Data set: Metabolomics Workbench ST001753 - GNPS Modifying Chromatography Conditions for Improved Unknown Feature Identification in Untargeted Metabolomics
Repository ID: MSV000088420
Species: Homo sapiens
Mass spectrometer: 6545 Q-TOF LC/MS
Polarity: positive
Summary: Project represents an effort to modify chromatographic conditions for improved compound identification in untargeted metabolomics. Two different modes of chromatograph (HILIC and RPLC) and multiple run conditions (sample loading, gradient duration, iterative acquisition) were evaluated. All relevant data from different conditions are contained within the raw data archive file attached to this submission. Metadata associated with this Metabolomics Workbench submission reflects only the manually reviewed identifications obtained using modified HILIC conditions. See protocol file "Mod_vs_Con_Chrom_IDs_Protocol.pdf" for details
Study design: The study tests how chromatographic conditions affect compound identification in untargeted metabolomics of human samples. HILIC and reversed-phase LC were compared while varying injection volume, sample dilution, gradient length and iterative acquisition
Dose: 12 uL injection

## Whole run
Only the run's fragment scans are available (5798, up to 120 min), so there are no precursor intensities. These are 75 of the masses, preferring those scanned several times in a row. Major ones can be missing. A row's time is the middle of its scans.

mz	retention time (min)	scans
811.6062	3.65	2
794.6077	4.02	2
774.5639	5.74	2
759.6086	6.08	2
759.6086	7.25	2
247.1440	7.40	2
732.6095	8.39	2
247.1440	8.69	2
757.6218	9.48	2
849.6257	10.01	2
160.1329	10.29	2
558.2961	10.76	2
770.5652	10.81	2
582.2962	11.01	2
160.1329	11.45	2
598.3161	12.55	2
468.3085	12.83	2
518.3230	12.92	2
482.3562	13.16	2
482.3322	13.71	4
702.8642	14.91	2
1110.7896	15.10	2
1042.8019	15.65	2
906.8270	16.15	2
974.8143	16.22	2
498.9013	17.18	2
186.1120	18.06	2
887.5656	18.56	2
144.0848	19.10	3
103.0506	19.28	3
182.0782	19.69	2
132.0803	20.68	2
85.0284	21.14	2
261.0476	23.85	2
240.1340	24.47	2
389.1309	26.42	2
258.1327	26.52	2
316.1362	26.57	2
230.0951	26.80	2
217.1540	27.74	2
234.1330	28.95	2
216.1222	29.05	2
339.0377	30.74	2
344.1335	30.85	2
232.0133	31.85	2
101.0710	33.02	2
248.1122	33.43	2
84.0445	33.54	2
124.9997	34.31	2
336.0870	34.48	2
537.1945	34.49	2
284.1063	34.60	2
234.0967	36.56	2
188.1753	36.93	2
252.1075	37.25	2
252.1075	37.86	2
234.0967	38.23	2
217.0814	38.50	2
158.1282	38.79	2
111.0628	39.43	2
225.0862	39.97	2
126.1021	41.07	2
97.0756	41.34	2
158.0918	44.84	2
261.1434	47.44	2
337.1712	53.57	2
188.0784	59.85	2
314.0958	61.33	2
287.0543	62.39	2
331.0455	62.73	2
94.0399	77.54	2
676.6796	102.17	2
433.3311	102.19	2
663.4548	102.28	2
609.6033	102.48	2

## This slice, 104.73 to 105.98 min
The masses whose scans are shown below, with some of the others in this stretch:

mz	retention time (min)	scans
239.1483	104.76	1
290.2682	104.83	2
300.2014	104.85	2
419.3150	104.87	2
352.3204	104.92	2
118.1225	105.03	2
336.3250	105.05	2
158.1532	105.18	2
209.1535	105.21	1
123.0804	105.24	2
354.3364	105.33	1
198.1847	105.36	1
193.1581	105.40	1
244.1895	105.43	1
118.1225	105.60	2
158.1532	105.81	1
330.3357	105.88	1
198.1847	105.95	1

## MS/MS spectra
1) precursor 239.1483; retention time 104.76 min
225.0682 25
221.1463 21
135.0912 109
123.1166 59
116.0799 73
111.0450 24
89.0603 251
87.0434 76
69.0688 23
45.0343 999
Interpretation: Likely pentaethylene glycol, OCCOCCOCCOCCOCCO (C10H22O6, [M+H]+). (p = 0.73). Likely class: Organooxygen compounds.
Structure candidates for C10H22O6 [M+H]+, most likely first: 73% pentaethylene glycol, OCCOCCOCCOCCOCCO; 27% something else
Peak formulas, by exact mass: 123.1166 = C9H15+; 89.0603 = C4H9O2+ loss of C6H14O4; 87.0434 = C4H7O2+; 45.0343 = C2H5O+ loss of C8H18O5

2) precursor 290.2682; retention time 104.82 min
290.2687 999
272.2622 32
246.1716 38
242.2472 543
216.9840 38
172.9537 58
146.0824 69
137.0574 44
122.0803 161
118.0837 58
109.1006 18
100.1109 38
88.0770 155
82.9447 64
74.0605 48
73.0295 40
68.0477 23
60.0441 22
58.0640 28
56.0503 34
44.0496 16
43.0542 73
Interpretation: Tentative composition C16H36NO3+. (p = 0.85).
Peak formulas, by exact mass: 290.2687 = C16H36NO3+ (precursor); 242.2472 = C15H32NO+ loss of CH4O2; 122.0803 = C4H12NO3+ loss of C12H24; 100.1109 = C6H14N+ loss of C10H22O3; 74.0605 = C3H8NO+; 60.0441 = C2H6NO+; 58.0640 = C3H8N+; 56.0503 = C3H6N+; 43.0542 = C3H7+

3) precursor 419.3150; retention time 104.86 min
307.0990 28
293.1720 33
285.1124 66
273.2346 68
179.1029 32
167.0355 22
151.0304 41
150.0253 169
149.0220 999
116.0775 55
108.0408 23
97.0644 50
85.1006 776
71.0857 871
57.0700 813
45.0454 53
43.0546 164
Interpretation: Ion formula C26H43O4+; adduct and structure open. (p = 0.96). Likely class: Benzene and substituted derivatives. This scan alone may not settle the call.
Peak formulas, by exact mass: 97.0644 = C6H9O+; 85.1006 = C6H13+; 71.0857 = C5H11+; 57.0700 = C4H9+; 43.0546 = C3H7+

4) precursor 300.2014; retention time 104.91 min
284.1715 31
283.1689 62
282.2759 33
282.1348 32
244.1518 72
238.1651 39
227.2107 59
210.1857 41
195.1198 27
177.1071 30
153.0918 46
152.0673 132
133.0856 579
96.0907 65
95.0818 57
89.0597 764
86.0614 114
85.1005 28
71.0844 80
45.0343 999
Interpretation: Likely Hexaethylene glycol, OCCOCCOCCOCCOCCOCCO (C12H26O7, [M+NH4]+). (p = 0.88).
Structure candidates for C12H26O7 [M+NH4]+, most likely first: 88% Hexaethylene glycol, OCCOCCOCCOCCOCCOCCO; 12% something else
Peak formulas, by exact mass: 153.0918 = C9H13O2+; 133.0856 = C6H13O3+; 89.0597 = C4H9O2+; 71.0844 = C5H11+; 45.0343 = C2H5O+

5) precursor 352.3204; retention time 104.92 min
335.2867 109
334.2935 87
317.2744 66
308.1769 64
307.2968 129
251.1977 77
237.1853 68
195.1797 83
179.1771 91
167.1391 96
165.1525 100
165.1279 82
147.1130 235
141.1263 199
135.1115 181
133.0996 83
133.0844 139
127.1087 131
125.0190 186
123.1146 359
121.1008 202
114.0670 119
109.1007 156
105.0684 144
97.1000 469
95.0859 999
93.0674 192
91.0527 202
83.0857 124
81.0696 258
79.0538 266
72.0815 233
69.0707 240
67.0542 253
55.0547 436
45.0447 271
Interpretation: Tentative composition C22H42NO2+. (p = 0.60).
Peak formulas, by exact mass: 237.1853 = C15H25O2+ loss of C7H17N; 165.1279 = C11H17O+ loss of C11H25NO; 141.1263 = C9H17O+; 121.1008 = C9H13+; 109.1007 = C8H13+; 97.1000 = C7H13+; 95.0859 = C7H11+; 83.0857 = C6H11+; 81.0696 = C6H9+; 79.0538 = C6H7+; 69.0707 = C5H9+; 67.0542 = C5H7+; 55.0547 = C4H7+

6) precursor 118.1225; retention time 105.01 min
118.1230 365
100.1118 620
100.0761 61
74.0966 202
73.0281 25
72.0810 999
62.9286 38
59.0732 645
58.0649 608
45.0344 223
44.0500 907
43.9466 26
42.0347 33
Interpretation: C6H15NO, seen as [M+H]+. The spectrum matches N,N-Diethylethanolamine, OCCN(CC)CC (MSI level 2).
Peak formulas, by exact mass: 118.1230 = C6H16NO+ (precursor); 100.1118 = C6H14N+ loss of H2O; 74.0966 = C4H12N+ loss of C2H4O; 72.0810 = C4H10N+ loss of C2H6O; 58.0649 = C3H8N+ loss of C3H8O; 45.0344 = C2H5O+ loss of C4H11N; 44.0500 = C2H6N+ loss of C4H10O

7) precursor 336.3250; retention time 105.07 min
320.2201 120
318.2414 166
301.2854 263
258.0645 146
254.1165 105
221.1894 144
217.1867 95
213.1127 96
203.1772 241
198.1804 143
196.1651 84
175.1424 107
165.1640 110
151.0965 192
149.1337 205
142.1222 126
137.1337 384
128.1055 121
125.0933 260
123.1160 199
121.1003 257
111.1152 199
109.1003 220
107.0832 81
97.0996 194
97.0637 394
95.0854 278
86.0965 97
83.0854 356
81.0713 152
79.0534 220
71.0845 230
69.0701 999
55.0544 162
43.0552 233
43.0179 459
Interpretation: A weak lead: FA 22:2 amide, C22H41NO, [M+H]+. (p = 0.58).
Peak formulas, by exact mass: 221.1894 = C15H25O+ loss of C7H17N; 165.1640 = C12H21+ loss of C10H21NO; 142.1222 = C8H16NO+ loss of C14H26; 123.1160 = C9H15+; 121.1003 = C9H13+; 109.1003 = C8H13+; 97.0637 = C6H9O+; 95.0854 = C7H11+; 86.0965 = C5H12N+; 83.0854 = C6H11+; 79.0534 = C6H7+; 71.0845 = C5H11+; 69.0701 = C5H9+; 55.0544 = C4H7+; 43.0552 = C3H7+; 43.0179 = C2H3O+

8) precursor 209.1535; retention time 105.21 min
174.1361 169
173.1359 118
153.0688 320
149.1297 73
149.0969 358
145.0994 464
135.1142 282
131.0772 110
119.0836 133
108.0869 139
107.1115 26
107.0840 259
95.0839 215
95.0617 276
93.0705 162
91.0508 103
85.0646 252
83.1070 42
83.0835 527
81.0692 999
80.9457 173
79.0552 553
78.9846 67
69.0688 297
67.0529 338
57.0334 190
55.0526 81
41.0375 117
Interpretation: Ion formula C13H21O2+; adduct and structure open.

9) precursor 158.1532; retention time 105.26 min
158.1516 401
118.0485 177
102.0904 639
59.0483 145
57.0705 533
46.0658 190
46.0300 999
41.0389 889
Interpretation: Likely formula C9H19NO ([M+H]+, ion C9H20NO+). (p = 0.98).
Peak formulas, by exact mass: 102.0904 = C5H12NO+ loss of C4H8; 59.0483 = C3H7O+ loss of C6H13N; 57.0705 = C4H9+ loss of C5H11NO; 46.0658 = C2H8N+ loss of C7H12O; 41.0389 = C3H5+ loss of C6H15NO

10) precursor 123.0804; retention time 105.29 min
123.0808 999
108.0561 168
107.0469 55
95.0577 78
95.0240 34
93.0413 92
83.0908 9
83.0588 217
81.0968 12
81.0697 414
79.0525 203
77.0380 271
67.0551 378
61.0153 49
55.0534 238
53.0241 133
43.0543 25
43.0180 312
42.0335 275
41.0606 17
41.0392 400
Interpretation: Ion formula C8H11O+; adduct and structure open. (p = 1.00).
Peak formulas, by exact mass: 123.0808 = C8H11O+ (precursor); 108.0561 = C7H8O+•; 81.0697 = C6H9+ loss of C2H2O; 77.0380 = C6H5+ loss of C2H6O; 67.0551 = C5H7+ loss of C3H4O; 55.0534 = C4H7+ loss of C4H4O; 43.0543 = C3H7+ loss of C5H4O; 43.0180 = C2H3O+ loss of C6H8; 41.0392 = C3H5+ loss of C5H6O

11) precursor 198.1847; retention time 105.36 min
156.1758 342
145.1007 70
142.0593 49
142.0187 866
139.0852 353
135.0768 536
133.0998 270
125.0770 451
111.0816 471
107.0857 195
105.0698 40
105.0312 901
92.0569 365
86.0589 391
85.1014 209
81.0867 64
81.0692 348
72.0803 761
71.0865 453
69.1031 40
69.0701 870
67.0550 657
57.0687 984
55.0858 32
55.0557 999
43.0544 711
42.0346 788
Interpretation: Likely formula C12H23NO ([M+H]+, ion C12H24NO+).

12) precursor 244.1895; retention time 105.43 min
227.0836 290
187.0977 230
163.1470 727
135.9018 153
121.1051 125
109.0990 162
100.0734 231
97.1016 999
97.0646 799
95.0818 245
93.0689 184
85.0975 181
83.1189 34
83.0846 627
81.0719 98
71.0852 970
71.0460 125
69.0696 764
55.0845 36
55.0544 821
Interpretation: Ion formula C13H26NO3+; adduct and structure open. (p = 0.91).
Peak formulas, by exact mass: 163.1470 = C12H19+; 97.1016 = C7H13+ loss of C6H13NO3; 97.0646 = C6H9O+ loss of C7H17NO2; 93.0689 = C7H9+; 83.0846 = C6H11+ loss of C7H15NO3; 71.0852 = C5H11+ loss of C8H15NO3; 69.0696 = C5H9+ loss of C8H17NO3; 55.0544 = C4H7+ loss of C9H19NO3

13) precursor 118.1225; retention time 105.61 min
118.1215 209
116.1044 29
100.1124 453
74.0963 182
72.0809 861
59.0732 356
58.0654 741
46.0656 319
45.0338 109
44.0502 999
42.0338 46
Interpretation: [M+H]+, C6H15NO, CCN(CC)CCO, N,N-Diethylethanolamine [level 2] No standard was run, so an isomer is possible.
Peak formulas, by exact mass: 118.1215 = C6H16NO+ (precursor); 100.1124 = C6H14N+ loss of H2O; 74.0963 = C4H12N+ loss of C2H4O; 72.0809 = C4H10N+ loss of C2H6O; 58.0654 = C3H8N+ loss of C3H8O; 46.0656 = C2H8N+ loss of C4H8O; 45.0338 = C2H5O+ loss of C4H11N; 44.0502 = C2H6N+ loss of C4H10O

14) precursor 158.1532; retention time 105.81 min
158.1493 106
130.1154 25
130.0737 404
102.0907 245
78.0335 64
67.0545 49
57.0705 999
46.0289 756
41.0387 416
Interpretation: Likely formula C9H19NO ([M+H]+, ion C9H20NO+). (p = 0.97).
Peak formulas, by exact mass: 102.0907 = C5H12NO+ loss of C4H8; 67.0545 = C5H7+; 57.0705 = C4H9+ loss of C5H11NO; 46.0289 = CH4NO+ loss of C8H16; 41.0387 = C3H5+ loss of C6H15NO

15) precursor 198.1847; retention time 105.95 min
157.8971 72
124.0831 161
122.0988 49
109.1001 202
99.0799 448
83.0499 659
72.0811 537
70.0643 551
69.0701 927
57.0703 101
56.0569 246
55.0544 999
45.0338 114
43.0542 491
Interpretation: Likely formula C12H23NO ([M+H]+, ion C12H24NO+). (p = 0.95).
Peak formulas, by exact mass: 109.1001 = C8H13+ loss of C4H11NO; 99.0799 = C6H11O+ loss of C6H13N; 83.0499 = C5H7O+ loss of C7H17N; 72.0811 = C4H10N+ loss of C8H14O; 70.0643 = C4H8N+ loss of C8H16O; 69.0701 = C5H9+ loss of C7H15NO; 57.0703 = C4H9+ loss of C8H15NO; 55.0544 = C4H7+ loss of C8H17NO; 45.0338 = C2H5O+ loss of C10H19N; 43.0542 = C3H7+ loss of C9H17NO

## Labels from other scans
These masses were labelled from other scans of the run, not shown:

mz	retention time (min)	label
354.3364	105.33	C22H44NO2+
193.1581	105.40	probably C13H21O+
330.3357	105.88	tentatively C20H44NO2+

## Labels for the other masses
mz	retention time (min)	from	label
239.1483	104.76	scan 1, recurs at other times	likely pentaethylene glycol, C10H22O6 [M+H]+, usually a lab contaminant (perhaps background, or a peak's tail)
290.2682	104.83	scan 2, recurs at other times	tentatively C16H36NO3+ (perhaps background, or a peak's tail)
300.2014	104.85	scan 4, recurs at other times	likely Hexaethylene glycol, C12H26O7 [M+NH4]+, usually a lab contaminant (perhaps background, or a peak's tail)
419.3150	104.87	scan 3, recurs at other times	probably C26H43O4+ (perhaps background, or a peak's tail)
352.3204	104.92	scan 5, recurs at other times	tentatively C22H42NO2+ (perhaps background, or a peak's tail)
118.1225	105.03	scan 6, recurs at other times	putatively N,N-Diethylethanolamine, C6H15NO [M+H]+, usually a lab contaminant (perhaps background, or a peak's tail)
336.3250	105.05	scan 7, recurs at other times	tentatively FA 22:2 amide, C22H41NO [M+H]+, usually a lab contaminant (perhaps background, or a peak's tail)
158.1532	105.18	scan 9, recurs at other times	probably C9H19NO [M+H]+ (perhaps background, or a peak's tail)
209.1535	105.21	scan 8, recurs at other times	probably C13H21O2+ (perhaps background, or a peak's tail)
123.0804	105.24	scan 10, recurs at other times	C8H11O+ (perhaps background, or a peak's tail)
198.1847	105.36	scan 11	probably C12H23NO [M+H]+
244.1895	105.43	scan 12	C13H26NO3+
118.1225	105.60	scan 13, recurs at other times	putatively N,N-Diethylethanolamine, C6H15NO [M+H]+, usually a lab contaminant (perhaps background, or a peak's tail)
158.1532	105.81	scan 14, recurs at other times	probably C9H19NO [M+H]+ (perhaps background, or a peak's tail)
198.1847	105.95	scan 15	probably C12H23NO [M+H]+